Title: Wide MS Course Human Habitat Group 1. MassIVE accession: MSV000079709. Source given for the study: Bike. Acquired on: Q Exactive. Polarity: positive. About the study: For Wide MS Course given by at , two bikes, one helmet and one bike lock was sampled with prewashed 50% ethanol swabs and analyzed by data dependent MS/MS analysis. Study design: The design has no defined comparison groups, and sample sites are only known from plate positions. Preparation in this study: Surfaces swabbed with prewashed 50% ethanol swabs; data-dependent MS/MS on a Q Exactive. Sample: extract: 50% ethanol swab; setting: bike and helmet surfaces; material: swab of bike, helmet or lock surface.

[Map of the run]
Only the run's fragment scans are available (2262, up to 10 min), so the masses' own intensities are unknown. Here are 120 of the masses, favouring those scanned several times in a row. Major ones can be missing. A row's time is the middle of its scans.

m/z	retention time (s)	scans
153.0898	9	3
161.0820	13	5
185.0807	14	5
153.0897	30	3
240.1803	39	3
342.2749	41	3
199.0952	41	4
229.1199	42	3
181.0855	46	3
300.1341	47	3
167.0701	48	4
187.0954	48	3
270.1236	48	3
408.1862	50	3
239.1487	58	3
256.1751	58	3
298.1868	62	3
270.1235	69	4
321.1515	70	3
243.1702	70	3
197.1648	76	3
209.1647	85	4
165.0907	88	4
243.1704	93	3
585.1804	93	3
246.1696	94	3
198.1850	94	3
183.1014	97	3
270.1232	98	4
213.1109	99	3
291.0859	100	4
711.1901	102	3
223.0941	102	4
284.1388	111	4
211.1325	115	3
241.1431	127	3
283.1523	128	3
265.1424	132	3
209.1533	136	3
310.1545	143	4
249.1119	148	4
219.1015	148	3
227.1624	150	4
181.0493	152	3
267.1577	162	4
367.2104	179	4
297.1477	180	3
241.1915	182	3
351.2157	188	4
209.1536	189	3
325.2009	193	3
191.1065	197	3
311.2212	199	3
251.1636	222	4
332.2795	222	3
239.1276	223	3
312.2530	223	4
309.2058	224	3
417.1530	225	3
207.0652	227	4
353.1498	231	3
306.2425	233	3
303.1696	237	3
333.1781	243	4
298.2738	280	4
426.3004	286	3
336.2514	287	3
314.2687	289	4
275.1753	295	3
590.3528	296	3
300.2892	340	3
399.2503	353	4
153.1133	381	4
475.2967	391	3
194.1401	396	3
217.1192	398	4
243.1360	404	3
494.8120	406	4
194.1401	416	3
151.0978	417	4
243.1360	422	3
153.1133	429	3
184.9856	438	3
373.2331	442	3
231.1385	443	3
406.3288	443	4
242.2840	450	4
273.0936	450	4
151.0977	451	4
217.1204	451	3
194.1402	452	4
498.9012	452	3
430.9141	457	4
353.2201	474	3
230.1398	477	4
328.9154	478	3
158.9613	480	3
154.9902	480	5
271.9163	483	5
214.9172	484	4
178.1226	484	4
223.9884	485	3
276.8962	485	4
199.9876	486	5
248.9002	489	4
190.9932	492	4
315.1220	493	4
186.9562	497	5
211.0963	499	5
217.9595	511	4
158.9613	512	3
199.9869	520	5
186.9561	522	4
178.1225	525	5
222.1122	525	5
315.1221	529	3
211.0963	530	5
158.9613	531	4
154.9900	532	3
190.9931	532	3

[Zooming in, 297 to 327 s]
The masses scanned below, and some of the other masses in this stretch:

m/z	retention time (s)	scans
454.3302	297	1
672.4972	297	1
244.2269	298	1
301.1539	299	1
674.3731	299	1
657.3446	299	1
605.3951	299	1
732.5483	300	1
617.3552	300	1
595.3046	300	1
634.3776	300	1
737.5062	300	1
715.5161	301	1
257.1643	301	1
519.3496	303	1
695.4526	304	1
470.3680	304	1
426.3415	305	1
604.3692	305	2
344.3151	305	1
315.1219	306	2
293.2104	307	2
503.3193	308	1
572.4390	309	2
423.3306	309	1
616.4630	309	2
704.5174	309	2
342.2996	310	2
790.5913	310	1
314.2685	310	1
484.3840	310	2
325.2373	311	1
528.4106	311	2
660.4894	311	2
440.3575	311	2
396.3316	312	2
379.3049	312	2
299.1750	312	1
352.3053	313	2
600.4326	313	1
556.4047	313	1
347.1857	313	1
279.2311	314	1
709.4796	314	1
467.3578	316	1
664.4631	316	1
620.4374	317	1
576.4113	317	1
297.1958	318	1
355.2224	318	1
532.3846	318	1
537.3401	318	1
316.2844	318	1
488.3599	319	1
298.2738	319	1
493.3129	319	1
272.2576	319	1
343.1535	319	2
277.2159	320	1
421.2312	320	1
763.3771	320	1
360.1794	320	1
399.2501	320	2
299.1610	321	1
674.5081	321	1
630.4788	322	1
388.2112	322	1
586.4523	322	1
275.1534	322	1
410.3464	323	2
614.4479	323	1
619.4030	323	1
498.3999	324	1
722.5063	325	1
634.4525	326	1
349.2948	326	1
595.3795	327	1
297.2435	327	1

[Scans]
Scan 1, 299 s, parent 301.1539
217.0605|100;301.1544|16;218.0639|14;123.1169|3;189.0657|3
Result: Candidate ion formulas, none certain: C17H21N2O3+, score 0.40. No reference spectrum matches.

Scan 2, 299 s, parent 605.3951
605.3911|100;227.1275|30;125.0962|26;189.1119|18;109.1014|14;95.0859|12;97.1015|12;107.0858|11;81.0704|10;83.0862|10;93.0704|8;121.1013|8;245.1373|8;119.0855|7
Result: Fragments with one fitting formula: 125.0962 C8H13O+, 109.1014 C8H13+, 107.0858 C8H11+, 97.1015 C7H13+, 95.0859 C7H11+. Candidate ion formulas, none certain: C37H53N2O5+, score 0.36. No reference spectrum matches.

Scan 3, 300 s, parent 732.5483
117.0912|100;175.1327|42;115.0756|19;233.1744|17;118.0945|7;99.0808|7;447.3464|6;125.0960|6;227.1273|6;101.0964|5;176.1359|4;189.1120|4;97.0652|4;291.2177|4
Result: [M+NH4]+ of C36H74O13; best candidate, uncertain: PPG (12), CC(O)COC(C)COC(C)COC(C)COC(C)COC(C)COC(C)COC(C)COC(C)COC(C)COC(C)COC(C)CO. Confidence 0.70.
Ranked candidates for C36H74O13 [M+NH4]+:
  0.70 PPG (12), CC(O)COC(C)COC(C)COC(C)COC(C)COC(C)COC(C)COC(C)COC(C)COC(C)COC(C)COC(C)CO
  0.05 OCCCOCCCOCCCOCCCOCCCOCCCOCCCOCCCOCCCOCCCOCCCOCCCO
  0.25 something else

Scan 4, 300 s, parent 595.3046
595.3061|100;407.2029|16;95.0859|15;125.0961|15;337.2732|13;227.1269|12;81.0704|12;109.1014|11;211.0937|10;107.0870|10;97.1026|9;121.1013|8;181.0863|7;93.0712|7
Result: Fragments with one fitting formula: 125.0961 C8H13O+, 121.1013 C9H13+, 109.1014 C8H13+, 95.0859 C7H11+, 81.0704 C6H9+. No confident formula. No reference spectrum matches.

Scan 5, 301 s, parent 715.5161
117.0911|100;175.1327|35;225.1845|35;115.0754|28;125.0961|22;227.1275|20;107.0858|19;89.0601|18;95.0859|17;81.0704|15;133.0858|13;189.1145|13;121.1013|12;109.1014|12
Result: [M+H]+ of C36H74O13; best candidate, uncertain: PPG (12), CC(O)COC(C)COC(C)COC(C)COC(C)COC(C)COC(C)COC(C)COC(C)COC(C)COC(C)COC(C)CO. A better scan would help confirm this. Confidence 0.57.
Ranked candidates for C36H74O13 [M+H]+:
  0.57 PPG (12), CC(O)COC(C)COC(C)COC(C)COC(C)COC(C)COC(C)COC(C)COC(C)COC(C)COC(C)COC(C)CO
  0.43 something else

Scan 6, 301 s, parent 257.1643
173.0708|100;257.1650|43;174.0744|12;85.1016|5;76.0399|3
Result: Best ion formula, uncertain: C16H21N2O+. Confidence 0.75.

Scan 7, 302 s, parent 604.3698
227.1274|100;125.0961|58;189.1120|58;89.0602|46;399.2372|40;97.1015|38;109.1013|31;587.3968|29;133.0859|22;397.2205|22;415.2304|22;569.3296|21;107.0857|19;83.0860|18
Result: Fragments: 399.2372 C21H35O7+, 227.1274 C12H19O4+, 189.1120 C9H17O4+, 125.0961 C8H13O+, 97.1015 C7H13+, 89.0602 C4H9O2+. Best ion formula, uncertain: C30H54NO11+.

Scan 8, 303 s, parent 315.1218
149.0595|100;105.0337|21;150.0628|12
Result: Likely Diethylene glycol dibenzoate, O=C(OCCOCCOC(=O)c1ccccc1)c1ccccc1 or a close isomer (C18H18O5, [M+H]+). Confidence 0.89.
Ranked candidates for C18H18O5 [M+H]+:
  0.42 Diethylene glycol dibenzoate, O=C(OCCOCCOC(=O)c1ccccc1)c1ccccc1
  0.58 something else

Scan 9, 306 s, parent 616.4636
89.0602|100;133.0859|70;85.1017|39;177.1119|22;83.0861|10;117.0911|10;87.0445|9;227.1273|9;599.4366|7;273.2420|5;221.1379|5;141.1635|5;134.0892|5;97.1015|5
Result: [M+NH4]+ of C30H62O11; a weak lead is CCCCCCCCCCOCCOCCOCCOCCOCCOCCOCCOCCOCCOCCO or something close to it. Confidence 0.51.
Ranked candidates for C30H62O11 [M+NH4]+:
  0.35 CCCCCCCCCCOCCOCCOCCOCCOCCOCCOCCOCCOCCOCCO
  0.65 something else

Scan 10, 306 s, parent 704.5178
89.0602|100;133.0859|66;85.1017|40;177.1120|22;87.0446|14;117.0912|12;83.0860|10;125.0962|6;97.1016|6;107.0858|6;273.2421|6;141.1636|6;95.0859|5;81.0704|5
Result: Likely formula C34H70O13 ([M+NH4]+, ion C34H74NO13+). Confidence 0.90. Likely class: Organooxygen compounds. A better scan would help confirm this.
Ranked candidates for C34H70O13 [M+NH4]+:
  0.48 CCCCCCCCCCOCCOCCOCCOCCOCCOCCOCCOCCOCCOCCOCCOCCO
  0.52 something else

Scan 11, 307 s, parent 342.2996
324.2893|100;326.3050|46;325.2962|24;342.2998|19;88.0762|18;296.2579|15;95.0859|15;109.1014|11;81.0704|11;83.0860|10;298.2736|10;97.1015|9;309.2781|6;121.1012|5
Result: The ion is C20H40NO3+. Confidence 1.00.

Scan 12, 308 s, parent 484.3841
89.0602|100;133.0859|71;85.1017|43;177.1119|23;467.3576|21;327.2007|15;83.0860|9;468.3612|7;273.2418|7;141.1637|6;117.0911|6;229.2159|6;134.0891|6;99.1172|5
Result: Neutral losses: NH3 to 467.3576. Fragments: 177.1119 C8H17O4+, 133.0859 C6H13O3+, 89.0602 C4H9O2+, 85.1017 C6H13+. [M+NH4]+ of C24H50O8; a weak lead is CCCCCCCCCCOCCOCCOCCOCCOCCOCCOCCO or something close to it. Confidence 0.65.

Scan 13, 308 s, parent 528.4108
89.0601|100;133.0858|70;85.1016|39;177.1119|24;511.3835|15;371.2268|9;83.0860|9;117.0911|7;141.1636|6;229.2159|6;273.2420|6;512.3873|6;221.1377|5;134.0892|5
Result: Assigned product ions: 511.3835 C26H55O9+, 371.2268 C16H35O9+, 177.1119 C8H17O4+, 133.0858 C6H13O3+, 89.0601 C4H9O2+, 85.1016 C6H13+. Likely formula C26H54O9 ([M+NH4]+, ion C26H58NO9+). Confidence 0.99.
Ranked candidates for C26H54O9 [M+NH4]+:
  0.46 CCCCCCCCCCOCCOCCOCCOCCOCCOCCOCCOCCO
  0.05 CC(C)CCCCCCCOCCOCCOCCOCCOCCOCCOCCOCCO
  0.49 something else

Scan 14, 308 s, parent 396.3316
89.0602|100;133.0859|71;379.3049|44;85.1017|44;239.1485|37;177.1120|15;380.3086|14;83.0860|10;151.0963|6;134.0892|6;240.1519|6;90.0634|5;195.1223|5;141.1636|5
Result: Neutral losses: NH3 to 379.3049. [M+NH4]+ of C20H42O6; a weak lead is 2-[2-[2-[2-(2-decoxyethoxy)ethoxy]ethoxy]ethoxy]ethanol, CCCCCCCCCCOCCOCCOCCOCCOCCO or something close to it. Confidence 0.51.

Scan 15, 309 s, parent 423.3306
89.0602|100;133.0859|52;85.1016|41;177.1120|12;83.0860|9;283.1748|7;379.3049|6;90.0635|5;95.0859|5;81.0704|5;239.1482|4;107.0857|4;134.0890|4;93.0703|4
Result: Fragment formulas: 133.0859 C6H13O3+, 89.0602 C4H9O2+, 85.1016 C6H13+. [M+H]+ of C22H46O7; a weak lead is CCCCCCCCCCOCCOCCOCCOCCOCCOCCO or something close to it. Confidence 0.61.

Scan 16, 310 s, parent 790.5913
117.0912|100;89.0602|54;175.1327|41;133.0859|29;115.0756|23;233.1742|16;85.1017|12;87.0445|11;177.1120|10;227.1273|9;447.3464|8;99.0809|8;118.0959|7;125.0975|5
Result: Best ion formula, uncertain: C39H84NO14+. A better scan would help confirm this. Confidence 0.66.
Ranked candidates for C39H80O14 [M+NH4]+:
  0.47 CC(O)COC(C)COC(C)COC(C)COC(C)COC(C)COC(C)COC(C)COC(C)COC(C)COC(C)COC(C)COC(C)CO
  0.53 something else

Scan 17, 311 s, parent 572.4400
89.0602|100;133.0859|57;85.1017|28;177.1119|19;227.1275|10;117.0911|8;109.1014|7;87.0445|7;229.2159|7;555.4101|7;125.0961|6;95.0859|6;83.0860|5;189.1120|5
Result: Likely formula C28H58O10 ([M+NH4]+, ion C28H62NO10+). Confidence 0.97. Likely class: Organooxygen compounds.
Ranked candidates for C28H58O10 [M+NH4]+:
  0.46 CCCCCCCCCCOCCOCCOCCOCCOCCOCCOCCOCCOCCO
  0.05 CC(C)CCCCCCCOCCOCCOCCOCCOCCOCCOCCOCCOCCO
  0.49 something else

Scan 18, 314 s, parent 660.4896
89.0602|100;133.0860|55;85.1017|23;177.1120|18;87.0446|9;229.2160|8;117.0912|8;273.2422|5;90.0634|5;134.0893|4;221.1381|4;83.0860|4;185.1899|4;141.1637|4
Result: [M+NH4]+ of C32H66O12; a weak lead is CCCCCCCCCCOCCOCCOCCOCCOCCOCCOCCOCCOCCOCCOCCO or something close to it. Confidence 0.57.

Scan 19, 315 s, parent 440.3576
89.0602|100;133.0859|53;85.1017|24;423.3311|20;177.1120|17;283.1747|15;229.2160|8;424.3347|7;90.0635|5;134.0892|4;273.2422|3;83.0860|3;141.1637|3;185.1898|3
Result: Comes out with scan 15, and together they fit one molecule, C22H46O7, as [M+H]+ there and [M+NH4]+ here. So this ion is probably C22H50NO7+.
Ranked candidates for C22H46O7 [M+NH4]+:
  0.45 CCCCCCCCCCOCCOCCOCCOCCOCCOCCO
  0.06 CC(C)CCCCCCCOCCOCCOCCOCCOCCOCCO
  0.49 something else

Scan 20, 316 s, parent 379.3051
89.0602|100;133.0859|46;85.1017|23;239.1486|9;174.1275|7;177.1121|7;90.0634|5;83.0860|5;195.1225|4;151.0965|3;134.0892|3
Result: Comes out with scan 14, and together they fit one molecule, C20H42O6, as [M+NH4]+ there and [M+H]+ here. So this ion is probably C20H43O6+.

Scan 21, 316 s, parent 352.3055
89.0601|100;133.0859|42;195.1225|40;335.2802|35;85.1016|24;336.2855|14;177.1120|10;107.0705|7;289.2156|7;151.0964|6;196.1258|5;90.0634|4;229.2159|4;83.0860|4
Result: Assigned ions: 335.2802 C18H39O5+, 195.1225 C8H19O5+. Likely formula C18H38O5 ([M+NH4]+, ion C18H42NO5+). Confidence 0.97.
Ranked candidates for C18H38O5 [M+NH4]+:
  0.37 2-[2-[2-(2-decoxyethoxy)ethoxy]ethoxy]ethanol, CCCCCCCCCCOCCOCCOCCOCCO
  0.05 2-[2-[2-[2-(8-methylnonoxy)ethoxy]ethoxy]ethoxy]ethanol, CC(C)CCCCCCCOCCOCCOCCOCCO
  0.58 something else

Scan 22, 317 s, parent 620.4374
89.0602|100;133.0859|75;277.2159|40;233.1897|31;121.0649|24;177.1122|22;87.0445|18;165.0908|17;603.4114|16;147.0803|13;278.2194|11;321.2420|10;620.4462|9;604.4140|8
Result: Neutral losses: NH3 to 603.4114. [M+NH4]+ of C32H58O10; best candidate, uncertain: Igepal CA, CC(C)(C)CC(C)(C)c1ccc(OCCOCCOCCOCCOCCOCCOCCOCCOCCO)cc1. Confidence 0.55. Likely class: Benzene and substituted derivatives.
Ranked candidates for C32H58O10 [M+NH4]+:
  0.55 Igepal CA, CC(C)(C)CC(C)(C)c1ccc(OCCOCCOCCOCCOCCOCCOCCOCCOCCO)cc1
  0.13 CCCCCCCCc1ccc(OCCOCCOCCOCCOCCOCCOCCOCCOCCO)cc1
  0.32 something else

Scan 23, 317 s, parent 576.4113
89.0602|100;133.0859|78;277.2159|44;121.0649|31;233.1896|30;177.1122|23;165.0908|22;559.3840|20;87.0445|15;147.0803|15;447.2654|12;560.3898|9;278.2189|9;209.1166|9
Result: Neutral losses: NH3 to 559.3840. Assigned ions: 133.0859 C6H13O3+, 89.0602 C4H9O2+. [M+NH4]+ of C30H54O9; best candidate, uncertain: Anapoe-X-114, CC(C)(C)CC(C)(C)c1ccc(OCCOCCOCCOCCOCCOCCOCCOCCO)cc1. Confidence 0.51.
Ranked candidates for C30H54O9 [M+NH4]+:
  0.51 Anapoe-X-114, CC(C)(C)CC(C)(C)c1ccc(OCCOCCOCCOCCOCCOCCOCCOCCO)cc1
  0.11 CCCCCCCCc1ccc(OCCOCCOCCOCCOCCOCCOCCOCCO)cc1
  0.38 something else

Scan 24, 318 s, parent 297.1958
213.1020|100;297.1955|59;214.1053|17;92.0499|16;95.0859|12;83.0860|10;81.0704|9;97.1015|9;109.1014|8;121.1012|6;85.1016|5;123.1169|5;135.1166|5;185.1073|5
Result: Fragments with one fitting formula: 97.1015 C7H13+, 95.0859 C7H11+, 92.0499 C6H6N+, 83.0860 C6H11+, 81.0704 C6H9+. Candidate ion formulas, none certain: C19H25N2O+, score 0.50. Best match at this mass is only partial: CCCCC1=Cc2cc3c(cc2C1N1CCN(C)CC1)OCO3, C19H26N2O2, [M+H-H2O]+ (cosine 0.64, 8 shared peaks).

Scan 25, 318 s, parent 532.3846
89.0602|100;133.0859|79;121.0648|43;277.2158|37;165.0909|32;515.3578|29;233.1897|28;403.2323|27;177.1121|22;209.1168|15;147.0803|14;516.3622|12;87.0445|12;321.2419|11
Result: Neutral losses: NH3 to 515.3578. Assigned product ions: 515.3578 C28H51O8+, 277.2158 C18H29O2+, 165.0909 C10H13O2+, 121.0648 C8H9O+. Likely CC(C)(C)CC(C)(C)c1ccc(OCCOCCOCCOCCOCCOCCOCCO)cc1 (C28H50O8, [M+NH4]+). Confidence 0.76.
Ranked candidates for C28H50O8 [M+NH4]+:
  0.76 CC(C)(C)CC(C)(C)c1ccc(OCCOCCOCCOCCOCCOCCOCCO)cc1
  0.24 something else

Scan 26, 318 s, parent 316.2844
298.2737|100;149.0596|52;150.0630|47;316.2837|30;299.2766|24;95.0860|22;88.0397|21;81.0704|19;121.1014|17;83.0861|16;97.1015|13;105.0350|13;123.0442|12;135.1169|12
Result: Neutral losses: H2O to 298.2737. Likely formula C18H37NO3 ([M+H]+, ion C18H38NO3+). Confidence 0.84.

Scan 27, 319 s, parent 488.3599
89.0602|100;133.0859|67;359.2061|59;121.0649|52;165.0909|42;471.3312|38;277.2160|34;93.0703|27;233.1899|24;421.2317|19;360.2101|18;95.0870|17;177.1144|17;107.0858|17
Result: Peaks explained: 471.3312 C26H47O7+, 359.2061 C18H31O7+, 165.0909 C10H13O2+, 121.0649 C8H9O+. [M+NH4]+ of C26H46O7; best candidate, uncertain: CC(C)(C)CC(C)(C)c1ccc(OCCOCCOCCOCCOCCOCCO)cc1. Confidence 0.50.
Ranked candidates for C26H46O7 [M+NH4]+:
  0.50 CC(C)(C)CC(C)(C)c1ccc(OCCOCCOCCOCCOCCOCCO)cc1
  0.50 something else

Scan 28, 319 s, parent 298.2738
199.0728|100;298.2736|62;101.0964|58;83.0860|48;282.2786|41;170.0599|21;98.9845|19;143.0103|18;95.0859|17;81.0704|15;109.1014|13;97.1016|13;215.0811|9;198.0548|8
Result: The ion is C18H36NO2+.

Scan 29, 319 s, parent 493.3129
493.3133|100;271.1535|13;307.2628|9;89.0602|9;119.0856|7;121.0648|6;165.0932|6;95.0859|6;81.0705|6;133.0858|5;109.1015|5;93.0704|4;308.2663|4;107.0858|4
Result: [M+Na]+ of C26H46O7; best candidate, uncertain: CC(C)(C)CC(C)(C)c1ccc(OCCOCCOCCOCCOCCOCCO)cc1. Another ion of the same compound would help confirm this. Confidence 0.53.

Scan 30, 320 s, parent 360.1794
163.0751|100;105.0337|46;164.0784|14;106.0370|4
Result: [M+NH4]+ of C20H22O5; best candidate, uncertain: Di(propylene glycol) dibenzoate, CC(COCC(C)OC(=O)c1ccccc1)OC(=O)c1ccccc1. Confidence 0.63.
Ranked candidates for C20H22O5 [M+NH4]+:
  0.63 Di(propylene glycol) dibenzoate, CC(COCC(C)OC(=O)c1ccccc1)OC(=O)c1ccccc1
  0.14 2-(2-benzoyloxypropoxy)propyl benzoate, CC(COC(=O)c1ccccc1)OCC(C)OC(=O)c1ccccc1
  0.06 2-(1-benzoyloxypropan-2-yloxy)propyl benzoate, CC(COC(=O)c1ccccc1)OC(C)COC(=O)c1ccccc1
  0.04 3-(3-benzoyloxypropoxy)propyl benzoate, O=C(OCCCOCCCOC(=O)c1ccccc1)c1ccccc1
  0.13 something else

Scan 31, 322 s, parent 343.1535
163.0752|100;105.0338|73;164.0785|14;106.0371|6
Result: Elutes with scan 30, and the two masses fit one molecule, C20H22O5, as [M+NH4]+ there and [M+H]+ here. Fragments: 163.0752 C10H11O2+, 105.0338 C7H5O+. [M+H]+ of C20H22O5; best candidate, uncertain: Di(propylene glycol) dibenzoate, CC(COCC(C)OC(=O)c1ccccc1)OC(=O)c1ccccc1. Confidence 0.61. Likely class: Benzene and substituted derivatives.
Ranked candidates for C20H22O5 [M+H]+:
  0.61 Di(propylene glycol) dibenzoate, CC(COCC(C)OC(=O)c1ccccc1)OC(=O)c1ccccc1
  0.11 2-(2-benzoyloxypropoxy)propyl benzoate, CC(COC(=O)c1ccccc1)OCC(C)OC(=O)c1ccccc1
  0.10 3-(3-benzoyloxypropoxy)propyl benzoate, O=C(OCCCOCCCOC(=O)c1ccccc1)c1ccccc1
  0.09 2-(1-benzoyloxypropan-2-yloxy)propyl benzoate, CC(COC(=O)c1ccccc1)OC(C)COC(=O)c1ccccc1
  0.09 something else

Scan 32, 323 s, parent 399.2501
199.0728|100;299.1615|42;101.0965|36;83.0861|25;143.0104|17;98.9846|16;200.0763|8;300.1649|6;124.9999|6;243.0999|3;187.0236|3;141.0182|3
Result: Tentative: Tri(butoxyethyl)phosphate (C18H39O7P, [M+H]+), CCCCOCCOP(=O)(OCCOCCCC)OCCOCCCC, or a close isomer.

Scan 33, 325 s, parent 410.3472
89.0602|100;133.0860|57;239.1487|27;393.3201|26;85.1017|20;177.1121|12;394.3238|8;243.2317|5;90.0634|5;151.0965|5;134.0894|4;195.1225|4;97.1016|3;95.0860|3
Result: Neutral losses: NH3 to 393.3201. [M+NH4]+ of C21H44O6; a weak lead is 2-[2-[2-[2-(2-undecoxyethoxy)ethoxy]ethoxy]ethoxy]ethanol, CCCCCCCCCCCOCCOCCOCCOCCOCCO or something close to it. Confidence 0.65.

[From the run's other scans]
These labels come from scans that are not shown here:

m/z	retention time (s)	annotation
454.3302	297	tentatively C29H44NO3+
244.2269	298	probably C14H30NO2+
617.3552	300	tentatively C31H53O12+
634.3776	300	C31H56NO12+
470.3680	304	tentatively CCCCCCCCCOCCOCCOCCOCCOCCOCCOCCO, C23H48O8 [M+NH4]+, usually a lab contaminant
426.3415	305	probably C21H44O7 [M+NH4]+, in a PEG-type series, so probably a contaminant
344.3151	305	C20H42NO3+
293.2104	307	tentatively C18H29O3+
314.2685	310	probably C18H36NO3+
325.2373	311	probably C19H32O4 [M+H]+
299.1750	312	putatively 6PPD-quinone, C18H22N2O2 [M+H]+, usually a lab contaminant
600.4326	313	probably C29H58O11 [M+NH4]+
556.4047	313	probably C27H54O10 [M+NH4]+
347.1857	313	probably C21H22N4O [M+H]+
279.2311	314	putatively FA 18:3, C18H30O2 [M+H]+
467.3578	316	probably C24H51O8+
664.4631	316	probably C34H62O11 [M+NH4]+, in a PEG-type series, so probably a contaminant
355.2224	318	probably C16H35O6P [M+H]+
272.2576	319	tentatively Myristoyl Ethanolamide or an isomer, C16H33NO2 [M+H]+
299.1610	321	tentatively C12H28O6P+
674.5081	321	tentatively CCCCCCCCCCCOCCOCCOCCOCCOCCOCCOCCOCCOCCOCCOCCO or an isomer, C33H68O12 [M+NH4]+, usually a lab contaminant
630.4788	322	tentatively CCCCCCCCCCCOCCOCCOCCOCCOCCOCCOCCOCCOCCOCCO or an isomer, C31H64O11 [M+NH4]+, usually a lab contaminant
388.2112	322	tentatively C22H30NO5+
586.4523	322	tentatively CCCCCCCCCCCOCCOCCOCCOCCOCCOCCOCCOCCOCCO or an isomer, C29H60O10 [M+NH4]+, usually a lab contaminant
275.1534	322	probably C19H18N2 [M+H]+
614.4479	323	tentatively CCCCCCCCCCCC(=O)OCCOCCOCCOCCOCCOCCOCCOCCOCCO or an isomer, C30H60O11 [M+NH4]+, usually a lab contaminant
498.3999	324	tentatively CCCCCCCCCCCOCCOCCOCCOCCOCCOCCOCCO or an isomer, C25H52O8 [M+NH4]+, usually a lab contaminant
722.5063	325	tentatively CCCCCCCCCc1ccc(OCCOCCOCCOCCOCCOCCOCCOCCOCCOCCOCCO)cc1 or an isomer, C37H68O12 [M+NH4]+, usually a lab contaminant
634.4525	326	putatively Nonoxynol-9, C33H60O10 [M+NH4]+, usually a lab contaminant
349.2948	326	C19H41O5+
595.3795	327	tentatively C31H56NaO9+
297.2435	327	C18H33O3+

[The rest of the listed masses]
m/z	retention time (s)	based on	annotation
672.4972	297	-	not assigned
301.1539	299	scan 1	not assigned
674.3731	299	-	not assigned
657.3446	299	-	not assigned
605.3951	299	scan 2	not assigned
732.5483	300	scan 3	tentatively PPG (12), C36H74O13 [M+NH4]+, usually a lab contaminant
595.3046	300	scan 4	not assigned
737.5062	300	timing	probably [M+Na]+ of the molecule that gives 732.5483 (tentatively PPG (12)), usually a lab contaminant
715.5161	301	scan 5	tentatively PPG (12), C36H74O13 [M+H]+, usually a lab contaminant
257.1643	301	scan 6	tentatively C16H21N2O+
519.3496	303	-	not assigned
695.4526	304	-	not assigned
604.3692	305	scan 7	tentatively C30H54NO11+
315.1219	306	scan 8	likely Diethylene glycol dibenzoate or an isomer, C18H18O5 [M+H]+, usually a lab contaminant
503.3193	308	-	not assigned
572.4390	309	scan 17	probably C28H58O10 [M+NH4]+
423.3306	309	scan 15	tentatively CCCCCCCCCCOCCOCCOCCOCCOCCOCCO or an isomer, C22H46O7 [M+H]+, usually a lab contaminant
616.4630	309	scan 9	tentatively CCCCCCCCCCOCCOCCOCCOCCOCCOCCOCCOCCOCCOCCO or an isomer, C30H62O11 [M+NH4]+, usually a lab contaminant
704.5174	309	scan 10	probably C34H70O13 [M+NH4]+
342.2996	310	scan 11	C20H40NO3+
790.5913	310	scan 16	tentatively C39H84NO14+
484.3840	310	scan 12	tentatively CCCCCCCCCCOCCOCCOCCOCCOCCOCCOCCO or an isomer, C24H50O8 [M+NH4]+, usually a lab contaminant
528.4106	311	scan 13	probably C26H54O9 [M+NH4]+, in a PEG-type series, so probably a contaminant
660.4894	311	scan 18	tentatively CCCCCCCCCCOCCOCCOCCOCCOCCOCCOCCOCCOCCOCCOCCO or an isomer, C32H66O12 [M+NH4]+, usually a lab contaminant
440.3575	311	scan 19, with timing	probably [M+NH4]+ of the molecule that gives 423.3306 (tentatively CCCCCCCCCCOCCOCCOCCOCCOCCOCCO or an isomer), usually a lab contaminant
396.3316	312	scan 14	tentatively 2-[2-[2-[2-(2-decoxyethoxy)ethoxy]ethoxy]ethoxy]ethanol or an isomer, C20H42O6 [M+NH4]+, usually a lab contaminant
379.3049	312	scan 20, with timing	probably [M+H]+ of the molecule that gives 396.3316 (C20H42O6), usually a lab contaminant
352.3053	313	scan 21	probably C18H38O5 [M+NH4]+, in a PEG-type series, so probably a contaminant
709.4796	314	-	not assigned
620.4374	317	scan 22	tentatively Igepal CA, C32H58O10 [M+NH4]+, usually a lab contaminant
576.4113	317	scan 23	tentatively Anapoe-X-114, C30H54O9 [M+NH4]+, usually a lab contaminant
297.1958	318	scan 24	not assigned
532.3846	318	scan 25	likely CC(C)(C)CC(C)(C)c1ccc(OCCOCCOCCOCCOCCOCCOCCO)cc1, C28H50O8 [M+NH4]+, usually a lab contaminant
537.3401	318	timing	probably [M+Na]+ of the molecule that gives 532.3846 (C28H50O8), usually a lab contaminant
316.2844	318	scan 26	probably C18H37NO3 [M+H]+
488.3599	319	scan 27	tentatively CC(C)(C)CC(C)(C)c1ccc(OCCOCCOCCOCCOCCOCCO)cc1, C26H46O7 [M+NH4]+, usually a lab contaminant
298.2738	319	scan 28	probably C18H36NO2+
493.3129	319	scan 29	tentatively CC(C)(C)CC(C)(C)c1ccc(OCCOCCOCCOCCOCCOCCO)cc1, C26H46O7 [M+Na]+, usually a lab contaminant
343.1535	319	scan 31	tentatively Di(propylene glycol) dibenzoate, C20H22O5 [M+H]+, usually a lab contaminant
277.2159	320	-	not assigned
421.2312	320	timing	probably [M+Na]+ of the molecule that gives 399.2501 (tentatively Tri(butoxyethyl)phosphate or an isomer), usually a lab contaminant
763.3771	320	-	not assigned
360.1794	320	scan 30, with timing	probably [M+NH4]+ of the molecule that gives 343.1535 (tentatively Di(propylene glycol) dibenzoate), usually a lab contaminant
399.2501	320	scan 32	tentatively Tri(butoxyethyl)phosphate or an isomer, C18H39O7P [M+H]+, usually a lab contaminant
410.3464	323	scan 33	tentatively 2-[2-[2-[2-(2-undecoxyethoxy)ethoxy]ethoxy]ethoxy]ethanol or an isomer, C21H44O6 [M+NH4]+, usually a lab contaminant
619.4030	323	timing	probably [M+Na]+ of the molecule that gives 614.4479 (tentatively CCCCCCCCCCCC(=O)OCCOCCOCCOCCOCCOCCOCCOCCOCCO or an isomer), usually a lab contaminant

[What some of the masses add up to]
- At 300 s, 2 masses probably come from one molecule, tentatively PPG (12) (C36H74O13), usually a lab contaminant: 732.5483 [M+NH4]+ and 737.5062 [M+Na]+.
- At 309 s, 2 masses probably come from one molecule, tentatively CCCCCCCCCCOCCOCCOCCOCCOCCOCCO or an isomer (C22H46O7), usually a lab contaminant: 423.3306 [M+H]+ and 440.3575 [M+NH4]+.
- At 312 s, 2 masses probably come from one molecule, tentatively 2-[2-[2-[2-(2-decoxyethoxy)ethoxy]ethoxy]ethoxy]ethanol or an isomer (C20H42O6), usually a lab contaminant: 396.3316 [M+NH4]+ and 379.3049 [M+H]+.
- At 318 s, 2 masses probably come from one molecule, likely CC(C)(C)CC(C)(C)c1ccc(OCCOCCOCCOCCOCCOCCOCCO)cc1 (C28H50O8), usually a lab contaminant: 532.3846 [M+NH4]+ and 537.3401 [M+Na]+.
- At 319 s, 2 masses probably come from one molecule, tentatively Di(propylene glycol) dibenzoate (C20H22O5), usually a lab contaminant: 343.1535 [M+H]+ and 360.1794 [M+NH4]+.
- At 320 s, 2 masses probably come from one molecule, tentatively Tri(butoxyethyl)phosphate or an isomer (C18H39O7P), usually a lab contaminant: 399.2501 [M+H]+ and 421.2312 [M+Na]+.
- At 323 s, 2 masses probably come from one molecule, tentatively CCCCCCCCCCCC(=O)OCCOCCOCCOCCOCCOCCOCCOCCOCCO or an isomer (C30H60O11), usually a lab contaminant: 614.4479 [M+NH4]+ and 619.4030 [M+Na]+.